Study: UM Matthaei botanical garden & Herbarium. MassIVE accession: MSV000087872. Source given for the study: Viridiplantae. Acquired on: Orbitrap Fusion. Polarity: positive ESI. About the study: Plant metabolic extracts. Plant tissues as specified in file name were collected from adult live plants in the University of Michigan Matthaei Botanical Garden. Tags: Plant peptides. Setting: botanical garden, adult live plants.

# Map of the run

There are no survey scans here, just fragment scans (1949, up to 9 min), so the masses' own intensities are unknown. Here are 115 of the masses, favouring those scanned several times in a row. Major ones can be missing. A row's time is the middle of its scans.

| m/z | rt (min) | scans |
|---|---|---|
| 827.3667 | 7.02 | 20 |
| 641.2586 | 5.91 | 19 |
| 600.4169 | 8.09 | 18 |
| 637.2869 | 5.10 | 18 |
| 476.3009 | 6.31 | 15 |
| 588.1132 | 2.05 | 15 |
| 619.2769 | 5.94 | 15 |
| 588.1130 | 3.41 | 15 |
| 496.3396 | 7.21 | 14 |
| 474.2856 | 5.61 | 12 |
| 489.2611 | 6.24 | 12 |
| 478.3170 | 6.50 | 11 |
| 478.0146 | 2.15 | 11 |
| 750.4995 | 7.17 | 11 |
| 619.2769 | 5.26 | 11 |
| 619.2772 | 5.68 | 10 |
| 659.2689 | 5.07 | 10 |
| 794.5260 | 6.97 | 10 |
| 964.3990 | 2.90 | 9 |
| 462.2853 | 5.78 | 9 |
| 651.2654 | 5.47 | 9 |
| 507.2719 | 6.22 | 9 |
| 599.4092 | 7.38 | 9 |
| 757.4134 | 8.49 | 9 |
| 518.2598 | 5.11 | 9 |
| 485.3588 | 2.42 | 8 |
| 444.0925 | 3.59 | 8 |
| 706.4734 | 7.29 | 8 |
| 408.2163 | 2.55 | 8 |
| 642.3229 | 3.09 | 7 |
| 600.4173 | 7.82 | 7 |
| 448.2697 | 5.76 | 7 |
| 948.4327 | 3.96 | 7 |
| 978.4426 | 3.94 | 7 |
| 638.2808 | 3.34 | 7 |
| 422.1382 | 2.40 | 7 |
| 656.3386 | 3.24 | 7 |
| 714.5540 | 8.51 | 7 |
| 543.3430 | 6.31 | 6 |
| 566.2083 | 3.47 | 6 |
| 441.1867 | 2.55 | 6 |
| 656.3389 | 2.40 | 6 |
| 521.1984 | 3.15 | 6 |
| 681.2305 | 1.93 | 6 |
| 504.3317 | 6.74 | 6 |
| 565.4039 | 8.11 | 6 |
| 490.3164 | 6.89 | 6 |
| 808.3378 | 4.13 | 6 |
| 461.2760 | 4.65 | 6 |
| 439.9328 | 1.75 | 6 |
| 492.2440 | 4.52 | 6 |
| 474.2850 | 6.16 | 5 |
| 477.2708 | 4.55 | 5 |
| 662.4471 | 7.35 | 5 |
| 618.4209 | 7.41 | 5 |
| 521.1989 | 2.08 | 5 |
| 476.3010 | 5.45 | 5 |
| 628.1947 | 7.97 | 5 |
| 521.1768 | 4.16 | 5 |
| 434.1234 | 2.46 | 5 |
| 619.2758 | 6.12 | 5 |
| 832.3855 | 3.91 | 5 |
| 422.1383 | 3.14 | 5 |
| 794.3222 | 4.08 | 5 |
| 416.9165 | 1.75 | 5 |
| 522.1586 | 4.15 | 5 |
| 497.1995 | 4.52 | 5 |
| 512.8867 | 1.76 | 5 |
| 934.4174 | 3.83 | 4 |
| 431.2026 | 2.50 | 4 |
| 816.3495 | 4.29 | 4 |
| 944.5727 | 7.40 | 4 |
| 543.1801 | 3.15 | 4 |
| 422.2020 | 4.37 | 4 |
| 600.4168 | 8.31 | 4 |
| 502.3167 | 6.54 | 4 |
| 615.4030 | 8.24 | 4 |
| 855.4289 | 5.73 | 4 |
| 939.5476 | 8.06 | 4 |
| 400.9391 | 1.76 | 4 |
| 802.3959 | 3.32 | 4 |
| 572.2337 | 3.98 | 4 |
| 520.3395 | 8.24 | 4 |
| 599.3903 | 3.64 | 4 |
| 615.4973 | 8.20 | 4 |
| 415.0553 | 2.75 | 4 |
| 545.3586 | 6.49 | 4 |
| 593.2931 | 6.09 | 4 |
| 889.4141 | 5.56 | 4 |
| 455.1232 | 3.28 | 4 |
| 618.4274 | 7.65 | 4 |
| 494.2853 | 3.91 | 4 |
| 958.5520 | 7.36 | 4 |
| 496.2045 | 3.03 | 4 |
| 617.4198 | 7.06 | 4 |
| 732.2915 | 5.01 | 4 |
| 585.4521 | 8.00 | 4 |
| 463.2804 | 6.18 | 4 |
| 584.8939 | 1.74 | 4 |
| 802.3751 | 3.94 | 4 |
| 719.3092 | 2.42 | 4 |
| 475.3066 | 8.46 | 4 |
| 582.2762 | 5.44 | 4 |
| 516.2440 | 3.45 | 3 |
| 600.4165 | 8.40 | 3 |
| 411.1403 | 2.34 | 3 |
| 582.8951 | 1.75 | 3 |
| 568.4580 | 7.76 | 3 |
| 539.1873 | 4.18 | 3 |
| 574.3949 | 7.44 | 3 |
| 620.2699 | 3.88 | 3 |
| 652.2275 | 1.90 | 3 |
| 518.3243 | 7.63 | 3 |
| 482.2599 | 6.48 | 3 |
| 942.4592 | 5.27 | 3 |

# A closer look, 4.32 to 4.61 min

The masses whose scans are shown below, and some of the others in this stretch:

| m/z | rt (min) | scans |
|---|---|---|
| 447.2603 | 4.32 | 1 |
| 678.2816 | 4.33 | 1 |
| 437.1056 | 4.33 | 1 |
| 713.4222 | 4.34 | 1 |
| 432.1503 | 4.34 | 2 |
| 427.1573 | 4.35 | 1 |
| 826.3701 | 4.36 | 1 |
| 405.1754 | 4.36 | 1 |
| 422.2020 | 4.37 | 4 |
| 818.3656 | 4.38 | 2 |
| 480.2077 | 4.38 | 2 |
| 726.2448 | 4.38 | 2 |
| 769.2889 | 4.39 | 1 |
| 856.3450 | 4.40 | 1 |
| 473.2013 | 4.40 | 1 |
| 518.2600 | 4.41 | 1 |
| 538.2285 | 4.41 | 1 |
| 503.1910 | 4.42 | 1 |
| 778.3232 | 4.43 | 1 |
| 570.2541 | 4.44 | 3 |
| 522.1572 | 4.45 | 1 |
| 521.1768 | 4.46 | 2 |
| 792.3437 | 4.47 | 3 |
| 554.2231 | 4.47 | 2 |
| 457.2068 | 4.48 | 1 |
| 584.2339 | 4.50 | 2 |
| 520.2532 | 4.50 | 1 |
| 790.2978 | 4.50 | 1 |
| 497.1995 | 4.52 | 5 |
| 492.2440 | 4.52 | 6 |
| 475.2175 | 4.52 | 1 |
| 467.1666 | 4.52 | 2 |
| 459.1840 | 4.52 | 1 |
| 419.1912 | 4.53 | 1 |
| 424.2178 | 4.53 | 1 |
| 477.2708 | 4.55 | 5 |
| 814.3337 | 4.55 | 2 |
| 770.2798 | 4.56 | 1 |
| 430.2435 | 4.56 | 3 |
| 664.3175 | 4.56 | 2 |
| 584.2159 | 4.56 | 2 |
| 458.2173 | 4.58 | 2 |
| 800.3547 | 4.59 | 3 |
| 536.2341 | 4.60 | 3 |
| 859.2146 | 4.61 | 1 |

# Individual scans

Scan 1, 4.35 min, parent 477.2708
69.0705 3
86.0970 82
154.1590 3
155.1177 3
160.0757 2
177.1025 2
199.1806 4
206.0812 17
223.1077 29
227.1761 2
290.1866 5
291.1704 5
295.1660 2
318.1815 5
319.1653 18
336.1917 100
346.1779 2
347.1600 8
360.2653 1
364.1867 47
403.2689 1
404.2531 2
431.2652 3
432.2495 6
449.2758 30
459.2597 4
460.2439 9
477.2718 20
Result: Ion C24H37N4O6+, likely [M+H]+ of C24H36N4O6; structure open. Confidence 1.00.
Assigned peaks:
- 86.0970: C5H12N+
- 199.1806: C11H23N2O+
- 206.0812: C11H12NO3+
- 223.1077: C11H15N2O3+
- 290.1866: C16H24N3O2+
- 291.1704: C16H23N2O3+
- 318.1815: C17H24N3O3+
- 319.1653: C17H23N2O4+
- 336.1917: C17H26N3O4+
- 347.1600: C18H23N2O5+
- 364.1867: C18H26N3O5+
- 432.2495: C23H34N3O5+
- 449.2758: C23H37N4O5+
- 459.2597: C24H35N4O5+
- 460.2439: C24H34N3O6+
- 477.2718: C24H37N4O6+ (precursor)

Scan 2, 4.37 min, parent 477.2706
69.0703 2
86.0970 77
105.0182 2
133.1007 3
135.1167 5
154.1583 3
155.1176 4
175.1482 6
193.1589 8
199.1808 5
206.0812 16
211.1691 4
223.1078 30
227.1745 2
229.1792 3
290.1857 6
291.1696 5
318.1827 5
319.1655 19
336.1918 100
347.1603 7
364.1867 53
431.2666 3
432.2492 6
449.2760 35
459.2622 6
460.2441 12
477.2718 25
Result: Ion C24H37N4O6+, likely [M+H]+ of C24H36N4O6; structure open. Confidence 0.99.
Assigned peaks:
- 86.0970: C5H12N+
- 135.1167: C10H15+
- 155.1176: C8H15N2O+
- 175.1482: C13H19+
- 193.1589: C13H21O+
- 199.1808: C11H23N2O+
- 206.0812: C11H12NO3+
- 211.1691: C13H23O2+
- 223.1078: C11H15N2O3+
- 319.1655: C17H23N2O4+
- 336.1918: C17H26N3O4+
- 347.1603: C18H23N2O5+
- 364.1867: C18H26N3O5+
- 432.2492: C23H34N3O5+
- 449.2760: C23H37N4O5+
- 459.2622: C24H35N4O5+
- 460.2441: C24H34N3O6+
- 477.2718: C24H37N4O6+ (precursor)

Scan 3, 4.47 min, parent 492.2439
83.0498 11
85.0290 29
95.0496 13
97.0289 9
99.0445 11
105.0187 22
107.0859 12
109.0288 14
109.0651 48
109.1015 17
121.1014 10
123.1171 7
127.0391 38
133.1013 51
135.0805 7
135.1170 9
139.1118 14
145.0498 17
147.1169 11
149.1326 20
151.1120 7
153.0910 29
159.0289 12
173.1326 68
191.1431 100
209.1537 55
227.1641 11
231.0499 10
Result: Ion C22H38NO11+, likely [M+NH4]+ of C22H34O11; structure open. Confidence 0.97.
Assigned peaks:
- 83.0498: C5H7O+
- 85.0290: C4H5O2+
- 95.0496: C6H7O+
- 97.0289: C5H5O2+
- 99.0445: C5H7O2+
- 105.0187: C3H5O4+
- 107.0859: C8H11+
- 109.0288: C6H5O2+
- 109.0651: C7H9O+
- 109.1015: C8H13+
- 121.1014: C9H13+
- 123.1171: C9H15+
- 127.0391: C6H7O3+
- 133.1013: C10H13+
- 135.0805: C9H11O+
- 135.1170: C10H15+
- 139.1118: C9H15O+
- 145.0498: C6H9O4+
- 147.1169: C11H15+
- 149.1326: C11H17+
- 151.1120: C10H15O+
- 153.0910: C9H13O2+
- 159.0289: C6H7O5+
- 173.1326: C13H17+
- 191.1431: C13H19O+
- 209.1537: C13H21O2+
- 227.1641: C13H23O3+
- 231.0499: C9H11O7+

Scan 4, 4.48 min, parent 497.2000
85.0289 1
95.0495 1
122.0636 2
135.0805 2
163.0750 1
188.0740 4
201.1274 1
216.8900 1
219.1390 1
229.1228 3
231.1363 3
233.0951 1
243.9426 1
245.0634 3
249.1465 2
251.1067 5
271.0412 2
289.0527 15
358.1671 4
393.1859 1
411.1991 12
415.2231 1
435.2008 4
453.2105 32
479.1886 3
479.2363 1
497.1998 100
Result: Comes out with scan 3, and the two masses fit one molecule, C22H34O11, as [M+NH4]+ there and [M+Na]+ here. So this ion is probably C22H34NaO11+.
Assigned peaks:
- 135.0805: C9H11O+
- 163.0750: C10H11O2+
- 229.1228: C15H17O2+
- 231.1363: C13H20NaO2+
- 245.0634: C8H14NaO7+
- 249.1465: C13H22NaO3+
- 251.1067: C17H15O2+
- 289.0527: C9H14NaO9+
- 411.1991: C19H32NaO8+
- 435.2008: C21H32NaO8+
- 453.2105: C21H34NaO9+
- 479.1886: C22H32NaO10+
- 497.1998: C22H34NaO11+ (precursor)

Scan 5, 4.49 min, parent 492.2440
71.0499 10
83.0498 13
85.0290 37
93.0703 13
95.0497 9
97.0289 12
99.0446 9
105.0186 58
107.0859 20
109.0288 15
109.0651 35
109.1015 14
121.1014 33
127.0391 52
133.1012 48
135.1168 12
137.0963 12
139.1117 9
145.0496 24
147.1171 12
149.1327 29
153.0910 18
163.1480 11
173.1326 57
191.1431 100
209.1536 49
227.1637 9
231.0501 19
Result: Ion C22H38NO11+, likely [M+NH4]+ of C22H34O11; structure open. Confidence 0.97.
Assigned peaks:
- 71.0499: C4H7O+
- 83.0498: C5H7O+
- 85.0290: C4H5O2+
- 93.0703: C7H9+
- 95.0497: C6H7O+
- 97.0289: C5H5O2+
- 99.0446: C5H7O2+
- 105.0186: C3H5O4+
- 107.0859: C8H11+
- 109.0288: C6H5O2+
- 109.0651: C7H9O+
- 109.1015: C8H13+
- 121.1014: C9H13+
- 127.0391: C6H7O3+
- 133.1012: C10H13+
- 135.1168: C10H15+
- 137.0963: C9H13O+
- 139.1117: C9H15O+
- 145.0496: C6H9O4+
- 147.1171: C11H15+
- 149.1327: C11H17+
- 153.0910: C9H13O2+
- 163.1480: C12H19+
- 173.1326: C13H17+
- 191.1431: C13H19O+
- 209.1536: C13H21O2+
- 227.1637: C13H23O3+
- 231.0501: C9H11O7+

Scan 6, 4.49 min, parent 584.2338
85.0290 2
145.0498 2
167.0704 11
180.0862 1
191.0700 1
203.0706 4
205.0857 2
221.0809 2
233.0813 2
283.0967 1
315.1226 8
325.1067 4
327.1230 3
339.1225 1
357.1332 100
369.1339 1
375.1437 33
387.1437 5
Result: Ion C27H38NO13+, likely [M+NH4]+ of C27H34O13; structure open. Confidence 0.99.
Assigned peaks:
- 167.0704: C9H11O3+
- 203.0706: C12H11O3+
- 315.1226: C18H19O5+
- 357.1332: C20H21O6+
- 375.1437: C20H23O7+
- 387.1437: C21H23O7+

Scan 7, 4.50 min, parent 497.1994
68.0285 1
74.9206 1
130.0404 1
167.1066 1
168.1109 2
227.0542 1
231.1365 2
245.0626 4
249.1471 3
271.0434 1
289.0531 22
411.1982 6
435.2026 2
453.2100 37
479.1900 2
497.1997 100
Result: Appears at about the same time as scan 3, and the two masses fit one molecule, C22H34O11, as [M+NH4]+ there and [M+Na]+ here. That would make the ion C22H34NaO11+.
Assigned peaks:
- 231.1365: C13H20NaO2+
- 245.0626: C8H14NaO7+
- 249.1471: C13H22NaO3+
- 289.0531: C9H14NaO9+
- 453.2100: C21H34NaO9+
- 479.1900: C22H32NaO10+
- 497.1997: C22H34NaO11+ (precursor)

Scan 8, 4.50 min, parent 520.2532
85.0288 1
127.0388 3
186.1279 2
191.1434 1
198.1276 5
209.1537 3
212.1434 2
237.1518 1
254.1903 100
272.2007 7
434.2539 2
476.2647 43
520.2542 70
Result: Precursor loses CO2 to 476.2647. Candidate ion formulas, none certain: C27H38NO9+ 0.32. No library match.

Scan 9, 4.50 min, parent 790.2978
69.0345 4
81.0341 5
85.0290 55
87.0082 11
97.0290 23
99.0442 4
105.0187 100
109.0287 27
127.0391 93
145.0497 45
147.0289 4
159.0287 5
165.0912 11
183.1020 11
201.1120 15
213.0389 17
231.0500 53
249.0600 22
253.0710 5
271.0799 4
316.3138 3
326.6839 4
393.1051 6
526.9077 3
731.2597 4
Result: Ion C31H52NO22+, likely [M+NH4]+ of C31H48O22; structure open. Confidence 0.82.
Chance of each structure for C31H48O22 [M+NH4]+:
- COc1ccc(OC2OC(CO)C(OC3OC(CO)C(OC4OC(CO)C(OC5OC(CO)C(O)C(O)C5O)C(O)C4O)C(O)C3O)C(O)C2O)cc1 (5%)
- Cc1ccc(OC2OC(CO)C(OC3OC(CO)C(O)C(O)C3O)C(O)C2O)c(OC2OC(CO)C(OC3OC(CO)C(O)C(O)C3O)C(O)C2O)c1 (4%)
- OCc1ccccc1OC1OC(CO)C(OC2OC(CO)C(OC3OC(CO)C(OC4OC(CO)C(O)C(O)C4O)C(O)C3O)C(O)C2O)C(O)C1O (4%)
- none of these (87%)
Assigned peaks:
- 81.0341: C5H5O+
- 85.0290: C4H5O2+
- 87.0082: C3H3O3+
- 97.0290: C5H5O2+
- 105.0187: C3H5O4+
- 109.0287: C6H5O2+
- 127.0391: C6H7O3+
- 145.0497: C6H9O4+
- 159.0287: C6H7O5+
- 165.0912: C10H13O2+
- 183.1020: C10H15O3+
- 201.1120: C10H17O4+
- 213.0389: C9H9O6+
- 231.0500: C9H11O7+
- 249.0600: C9H13O8+
- 253.0710: C12H13O6+
- 731.2597: C29H47O21+

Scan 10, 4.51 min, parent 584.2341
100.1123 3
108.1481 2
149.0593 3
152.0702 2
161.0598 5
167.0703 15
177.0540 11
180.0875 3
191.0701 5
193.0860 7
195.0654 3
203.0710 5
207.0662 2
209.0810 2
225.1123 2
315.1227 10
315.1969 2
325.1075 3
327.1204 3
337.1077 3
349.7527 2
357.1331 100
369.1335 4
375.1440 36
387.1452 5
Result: Ion C27H38NO13+, likely [M+NH4]+ of C27H34O13; structure open. Confidence 0.97.
Assigned peaks:
- 161.0598: C10H9O2+
- 167.0703: C9H11O3+
- 177.0540: C10H9O3+
- 191.0701: C11H11O3+
- 193.0860: C11H13O3+
- 203.0710: C12H11O3+
- 315.1227: C18H19O5+
- 357.1331: C20H21O6+
- 375.1440: C20H23O7+
- 387.1452: C21H23O7+

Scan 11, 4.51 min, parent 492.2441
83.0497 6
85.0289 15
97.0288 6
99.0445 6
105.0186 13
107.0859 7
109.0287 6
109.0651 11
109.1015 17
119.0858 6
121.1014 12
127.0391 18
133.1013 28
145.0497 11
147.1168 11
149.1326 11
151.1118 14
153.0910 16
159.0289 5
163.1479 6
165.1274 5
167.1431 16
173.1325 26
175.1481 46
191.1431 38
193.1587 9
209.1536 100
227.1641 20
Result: Ion C22H38NO11+, likely [M+NH4]+ of C22H34O11; structure open. Confidence 0.97.
Assigned peaks:
- 83.0497: C5H7O+
- 85.0289: C4H5O2+
- 97.0288: C5H5O2+
- 99.0445: C5H7O2+
- 105.0186: C3H5O4+
- 107.0859: C8H11+
- 109.0287: C6H5O2+
- 109.0651: C7H9O+
- 109.1015: C8H13+
- 119.0858: C9H11+
- 121.1014: C9H13+
- 127.0391: C6H7O3+
- 133.1013: C10H13+
- 145.0497: C6H9O4+
- 147.1168: C11H15+
- 149.1326: C11H17+
- 151.1118: C10H15O+
- 153.0910: C9H13O2+
- 159.0289: C6H7O5+
- 163.1479: C12H19+
- 165.1274: C11H17O+
- 167.1431: C11H19O+
- 173.1325: C13H17+
- 175.1481: C13H19+
- 191.1431: C13H19O+
- 193.1587: C13H21O+
- 209.1536: C13H21O2+
- 227.1641: C13H23O3+

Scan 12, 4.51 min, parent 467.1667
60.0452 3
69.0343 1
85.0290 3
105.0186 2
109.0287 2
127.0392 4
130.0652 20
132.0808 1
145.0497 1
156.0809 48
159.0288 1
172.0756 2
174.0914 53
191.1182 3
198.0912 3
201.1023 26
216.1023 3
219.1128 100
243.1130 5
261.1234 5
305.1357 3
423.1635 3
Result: Low-mass fragments fit 156.0809 C11H10N+, 130.0652 C9H8N+. Possible markers: 130.0652 (indole methylene). Candidate ion formulas, none certain: C21H27N2O10+ 0.28. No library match.

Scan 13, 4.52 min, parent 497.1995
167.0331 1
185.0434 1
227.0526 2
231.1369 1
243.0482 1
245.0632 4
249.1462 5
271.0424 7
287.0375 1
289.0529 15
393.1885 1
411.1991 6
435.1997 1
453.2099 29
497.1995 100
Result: Elutes with scan 3, and together they fit one molecule, C22H34O11, as [M+NH4]+ there and [M+Na]+ here. So this ion is probably C22H34NaO11+.
Assigned peaks:
- 227.0526: C8H12NaO6+
- 245.0632: C8H14NaO7+
- 249.1462: C13H22NaO3+
- 271.0424: C9H12NaO8+
- 289.0529: C9H14NaO9+
- 411.1991: C19H32NaO8+
- 435.1997: C21H32NaO8+
- 453.2099: C21H34NaO9+
- 497.1995: C22H34NaO11+ (precursor)

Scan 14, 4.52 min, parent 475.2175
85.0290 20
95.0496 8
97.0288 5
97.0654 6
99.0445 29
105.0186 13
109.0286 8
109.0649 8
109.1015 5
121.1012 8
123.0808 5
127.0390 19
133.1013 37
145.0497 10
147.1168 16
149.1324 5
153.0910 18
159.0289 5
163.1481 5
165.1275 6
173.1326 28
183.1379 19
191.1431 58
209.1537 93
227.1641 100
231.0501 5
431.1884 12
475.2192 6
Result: Appears at about the same time as scan 3, and together they fit one molecule, C22H34O11, as [M+NH4]+ there and [M+H]+ here. So this ion is probably C22H35O11+.
Assigned peaks:
- 85.0290: C4H5O2+
- 95.0496: C6H7O+
- 97.0288: C5H5O2+
- 97.0654: C6H9O+
- 99.0445: C5H7O2+
- 105.0186: C3H5O4+
- 109.0286: C6H5O2+
- 109.0649: C7H9O+
- 109.1015: C8H13+
- 121.1012: C9H13+
- 123.0808: C8H11O+
- 127.0390: C6H7O3+
- 133.1013: C10H13+
- 145.0497: C6H9O4+
- 147.1168: C11H15+
- 149.1324: C11H17+
- 153.0910: C9H13O2+
- 159.0289: C6H7O5+
- 163.1481: C12H19+
- 165.1275: C11H17O+
- 173.1326: C13H17+
- 183.1379: C11H19O2+
- 191.1431: C13H19O+
- 209.1537: C13H21O2+
- 227.1641: C13H23O3+
- 231.0501: C9H11O7+
- 475.2192: C22H35O11+ (precursor)

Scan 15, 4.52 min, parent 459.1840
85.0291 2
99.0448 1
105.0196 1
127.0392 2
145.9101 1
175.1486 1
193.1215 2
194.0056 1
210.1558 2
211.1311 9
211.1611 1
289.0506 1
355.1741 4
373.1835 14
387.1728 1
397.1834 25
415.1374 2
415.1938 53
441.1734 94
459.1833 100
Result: Ion C19H32NaO11+, likely [M+Na]+ of C19H32O11; structure open. This scan alone may not settle the call. Confidence 0.77.
Assigned peaks:
- 211.1311: C10H20NaO3+
- 373.1835: C16H30NaO8+
- 397.1834: C18H30NaO8+
- 415.1938: C18H32NaO9+
- 441.1734: C19H30NaO10+
- 459.1833: C19H32NaO11+ (precursor)

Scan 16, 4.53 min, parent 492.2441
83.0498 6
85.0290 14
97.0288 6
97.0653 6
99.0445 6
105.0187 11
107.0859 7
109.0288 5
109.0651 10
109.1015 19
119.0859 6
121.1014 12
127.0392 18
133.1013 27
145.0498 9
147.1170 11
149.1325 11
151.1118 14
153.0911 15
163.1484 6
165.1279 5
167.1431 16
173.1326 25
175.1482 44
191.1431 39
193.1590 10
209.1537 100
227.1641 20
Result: Ion C22H38NO11+, likely [M+NH4]+ of C22H34O11; structure open. Confidence 0.96.
Assigned peaks:
- 83.0498: C5H7O+
- 85.0290: C4H5O2+
- 97.0288: C5H5O2+
- 97.0653: C6H9O+
- 99.0445: C5H7O2+
- 105.0187: C3H5O4+
- 107.0859: C8H11+
- 109.0288: C6H5O2+
- 109.0651: C7H9O+
- 109.1015: C8H13+
- 119.0859: C9H11+
- 121.1014: C9H13+
- 127.0392: C6H7O3+
- 133.1013: C10H13+
- 145.0498: C6H9O4+
- 147.1170: C11H15+
- 149.1325: C11H17+
- 151.1118: C10H15O+
- 153.0911: C9H13O2+
- 163.1484: C12H19+
- 165.1279: C11H17O+
- 167.1431: C11H19O+
- 173.1326: C13H17+
- 175.1482: C13H19+
- 191.1431: C13H19O+
- 193.1590: C13H21O+
- 209.1537: C13H21O2+
- 227.1641: C13H23O3+

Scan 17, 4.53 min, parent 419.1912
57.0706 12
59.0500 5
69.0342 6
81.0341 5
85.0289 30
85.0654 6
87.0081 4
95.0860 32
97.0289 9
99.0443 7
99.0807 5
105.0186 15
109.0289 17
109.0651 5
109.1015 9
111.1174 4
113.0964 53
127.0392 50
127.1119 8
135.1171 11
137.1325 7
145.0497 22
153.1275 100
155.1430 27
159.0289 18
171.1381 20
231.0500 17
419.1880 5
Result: The ion is C19H31O10+. Confidence 0.98.
Assigned peaks:
- 57.0706: C4H9+
- 59.0500: C3H7O+
- 69.0342: C4H5O+
- 81.0341: C5H5O+
- 85.0289: C4H5O2+
- 85.0654: C5H9O+
- 87.0081: C3H3O3+
- 95.0860: C7H11+
- 97.0289: C5H5O2+
- 99.0443: C5H7O2+
- 99.0807: C6H11O+
- 105.0186: C3H5O4+
- 109.0289: C6H5O2+
- 109.0651: C7H9O+
- 109.1015: C8H13+
- 111.1174: C8H15+
- 113.0964: C7H13O+
- 127.0392: C6H7O3+
- 127.1119: C8H15O+
- 135.1171: C10H15+
- 137.1325: C10H17+
- 145.0497: C6H9O4+
- 153.1275: C10H17O+
- 155.1430: C10H19O+
- 159.0289: C6H7O5+
- 171.1381: C10H19O2+
- 231.0500: C9H11O7+
- 419.1880: C19H31O10+ (precursor)

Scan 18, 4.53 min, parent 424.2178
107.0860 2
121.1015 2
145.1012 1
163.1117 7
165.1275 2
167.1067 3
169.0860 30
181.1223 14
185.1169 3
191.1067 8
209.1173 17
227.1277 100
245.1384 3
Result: The ion is C18H34NO10+. Confidence 0.99.
Assigned peaks:
- 163.1117: C11H15O+
- 169.0860: C9H13O3+
- 181.1223: C11H17O2+
- 191.1067: C12H15O2+
- 209.1173: C12H17O3+
- 227.1277: C12H19O4+

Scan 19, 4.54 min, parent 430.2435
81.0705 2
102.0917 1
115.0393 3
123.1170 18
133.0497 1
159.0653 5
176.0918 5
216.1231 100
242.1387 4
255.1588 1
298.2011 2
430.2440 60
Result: The ion is C21H36NO8+. Confidence 0.99.
Assigned peaks:
- 123.1170: C9H15+
- 159.0653: C7H11O4+
- 176.0918: C7H14NO4+
- 216.1231: C10H18NO4+
- 430.2440: C21H36NO8+ (precursor)

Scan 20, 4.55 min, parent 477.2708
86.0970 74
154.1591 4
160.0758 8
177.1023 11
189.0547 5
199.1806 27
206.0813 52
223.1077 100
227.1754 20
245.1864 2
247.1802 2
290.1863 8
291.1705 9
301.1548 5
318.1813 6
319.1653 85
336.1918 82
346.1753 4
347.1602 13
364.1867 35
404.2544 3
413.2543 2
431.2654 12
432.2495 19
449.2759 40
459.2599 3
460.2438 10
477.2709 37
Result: Ion C24H37N4O6+, likely [M+H]+ of C24H36N4O6; structure open. Confidence 1.00.
Assigned peaks:
- 86.0970: C5H12N+
- 160.0758: C10H10NO+
- 177.1023: C10H13N2O+
- 189.0547: C11H9O3+
- 199.1806: C11H23N2O+
- 206.0813: C11H12NO3+
- 223.1077: C11H15N2O3+
- 227.1754: C12H23N2O2+
- 290.1863: C16H24N3O2+
- 291.1705: C16H23N2O3+
- 301.1548: C17H21N2O3+
- 318.1813: C17H24N3O3+
- 319.1653: C17H23N2O4+
- 336.1918: C17H26N3O4+
- 347.1602: C18H23N2O5+
- 364.1867: C18H26N3O5+
- 431.2654: C23H35N4O4+
- 432.2495: C23H34N3O5+
- 449.2759: C23H37N4O5+
- 460.2438: C24H34N3O6+
- 477.2709: C24H37N4O6+ (precursor)

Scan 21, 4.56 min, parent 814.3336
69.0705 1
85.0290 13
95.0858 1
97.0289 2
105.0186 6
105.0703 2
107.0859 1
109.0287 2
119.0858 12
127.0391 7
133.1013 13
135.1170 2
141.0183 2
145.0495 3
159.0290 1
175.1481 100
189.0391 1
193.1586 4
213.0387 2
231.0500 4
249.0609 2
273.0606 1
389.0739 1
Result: Low-mass fragments fit 133.1013 C10H13+, 127.0391 C6H7O3+, 119.0858 C9H11+, 105.0186 C3H5O4+, 85.0290 C4H5O2+. Formula: undetermined. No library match.

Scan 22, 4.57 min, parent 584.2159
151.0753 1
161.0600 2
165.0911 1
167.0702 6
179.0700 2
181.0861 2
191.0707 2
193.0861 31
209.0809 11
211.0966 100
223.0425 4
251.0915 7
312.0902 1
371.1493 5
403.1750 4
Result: Candidate ion formulas, none certain: C27H38NO11S+ 0.24. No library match.

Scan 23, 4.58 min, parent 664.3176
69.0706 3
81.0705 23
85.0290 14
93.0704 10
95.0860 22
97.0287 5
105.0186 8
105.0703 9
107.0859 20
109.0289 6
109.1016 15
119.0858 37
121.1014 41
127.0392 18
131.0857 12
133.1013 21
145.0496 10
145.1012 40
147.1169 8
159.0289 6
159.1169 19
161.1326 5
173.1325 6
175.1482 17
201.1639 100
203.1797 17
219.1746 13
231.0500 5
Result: Ion C30H50NO15+, likely [M+NH4]+ of C30H46O15; structure open. Confidence 0.96. Class: Prenol lipids.
Assigned peaks:
- 81.0705: C6H9+
- 85.0290: C4H5O2+
- 93.0704: C7H9+
- 95.0860: C7H11+
- 97.0287: C5H5O2+
- 105.0186: C3H5O4+
- 105.0703: C8H9+
- 107.0859: C8H11+
- 109.0289: C6H5O2+
- 109.1016: C8H13+
- 119.0858: C9H11+
- 121.1014: C9H13+
- 127.0392: C6H7O3+
- 131.0857: C10H11+
- 133.1013: C10H13+
- 145.0496: C6H9O4+
- 145.1012: C11H13+
- 147.1169: C11H15+
- 159.0289: C6H7O5+
- 159.1169: C12H15+
- 161.1326: C12H17+
- 173.1325: C13H17+
- 175.1482: C13H19+
- 201.1639: C15H21+
- 203.1797: C15H23+
- 219.1746: C15H23O+
- 231.0500: C9H11O7+

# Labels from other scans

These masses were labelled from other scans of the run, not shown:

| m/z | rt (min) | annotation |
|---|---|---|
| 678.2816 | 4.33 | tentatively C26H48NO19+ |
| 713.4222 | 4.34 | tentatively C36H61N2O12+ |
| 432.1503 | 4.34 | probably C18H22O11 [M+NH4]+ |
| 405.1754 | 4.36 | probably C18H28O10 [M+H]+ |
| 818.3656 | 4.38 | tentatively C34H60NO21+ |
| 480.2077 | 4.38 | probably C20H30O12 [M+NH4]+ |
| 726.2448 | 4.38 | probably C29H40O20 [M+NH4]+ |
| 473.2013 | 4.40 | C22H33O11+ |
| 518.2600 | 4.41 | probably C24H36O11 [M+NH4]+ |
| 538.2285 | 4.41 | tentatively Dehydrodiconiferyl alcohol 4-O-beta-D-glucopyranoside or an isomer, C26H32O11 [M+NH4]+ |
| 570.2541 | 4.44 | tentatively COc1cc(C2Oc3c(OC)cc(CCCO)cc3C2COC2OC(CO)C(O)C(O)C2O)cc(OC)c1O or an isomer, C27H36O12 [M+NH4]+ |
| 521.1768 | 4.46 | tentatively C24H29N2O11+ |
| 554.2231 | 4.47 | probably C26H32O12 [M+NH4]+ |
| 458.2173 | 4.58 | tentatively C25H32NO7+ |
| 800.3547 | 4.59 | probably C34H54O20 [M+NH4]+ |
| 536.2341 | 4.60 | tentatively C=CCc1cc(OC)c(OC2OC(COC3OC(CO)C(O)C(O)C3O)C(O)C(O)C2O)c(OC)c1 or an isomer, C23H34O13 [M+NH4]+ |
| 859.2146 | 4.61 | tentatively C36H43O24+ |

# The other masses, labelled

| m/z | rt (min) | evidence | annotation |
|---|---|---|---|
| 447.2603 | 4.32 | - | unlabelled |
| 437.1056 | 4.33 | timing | probably [M+Na]+ of the molecule that gives 432.1503 (C18H22O11) |
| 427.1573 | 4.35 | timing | probably [M+Na]+ of the molecule that gives 405.1754 (C18H28O10) |
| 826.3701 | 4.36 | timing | probably [2M+NH4]+ of the molecule that gives 405.1754 (C18H28O10) |
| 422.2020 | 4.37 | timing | probably [M+NH4]+ of the molecule that gives 405.1754 (C18H28O10) |
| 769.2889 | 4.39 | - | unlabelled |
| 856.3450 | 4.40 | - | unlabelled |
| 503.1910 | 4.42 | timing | probably [M+H-H2O]+ of the molecule that gives 538.2285 (C26H32O11) |
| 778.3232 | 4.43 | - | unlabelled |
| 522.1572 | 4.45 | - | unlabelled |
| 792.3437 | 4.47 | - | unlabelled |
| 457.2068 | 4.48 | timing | probably [M+H-H2O]+ of the molecule that gives 475.2175 (C22H34O11) |
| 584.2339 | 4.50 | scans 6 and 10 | probably C27H34O13 [M+NH4]+ |
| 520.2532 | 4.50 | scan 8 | unlabelled |
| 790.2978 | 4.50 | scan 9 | probably C31H48O22 [M+NH4]+ |
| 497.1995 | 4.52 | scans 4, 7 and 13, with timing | probably [M+Na]+ of the molecule that gives 475.2175 (C22H34O11) |
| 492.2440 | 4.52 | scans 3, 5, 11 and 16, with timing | probably [M+NH4]+ of the molecule that gives 475.2175 (C22H34O11) |
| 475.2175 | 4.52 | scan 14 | probably C22H34O11 [M+H]+ |
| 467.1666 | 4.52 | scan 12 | unlabelled |
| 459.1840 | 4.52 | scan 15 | probably C19H32O11 [M+Na]+ |
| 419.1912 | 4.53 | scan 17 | C19H31O10+ |
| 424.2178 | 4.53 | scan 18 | C18H34NO10+ |
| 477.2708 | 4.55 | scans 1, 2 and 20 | probably C24H36N4O6 [M+H]+ |
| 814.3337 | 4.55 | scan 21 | unlabelled |
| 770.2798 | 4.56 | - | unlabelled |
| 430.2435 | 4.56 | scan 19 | C21H36NO8+ |
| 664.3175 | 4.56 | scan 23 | probably C30H46O15 [M+NH4]+ |
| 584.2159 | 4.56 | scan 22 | unlabelled |

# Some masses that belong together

- At 4.34 min, 2 masses probably come from one molecule, C18H22O11: 432.1503 [M+NH4]+ and 437.1056 [M+Na]+.
- At 4.36 min, 4 masses probably come from one molecule, C18H28O10: 405.1754 [M+H]+, 427.1573 [M+Na]+, 422.2020 [M+NH4]+ and 826.3701 [2M+NH4]+.
- At 4.41 min, 2 masses probably come from one molecule, tentatively Dehydrodiconiferyl alcohol 4-O-beta-D-glucopyranoside or an isomer (C26H32O11): 538.2285 [M+NH4]+ and 503.1910 [M+H-H2O]+.
- At 4.52 min, 4 masses probably come from one molecule, C22H34O11: 475.2175 [M+H]+, 497.1995 [M+Na]+, 492.2440 [M+NH4]+ and 457.2068 [M+H-H2O]+.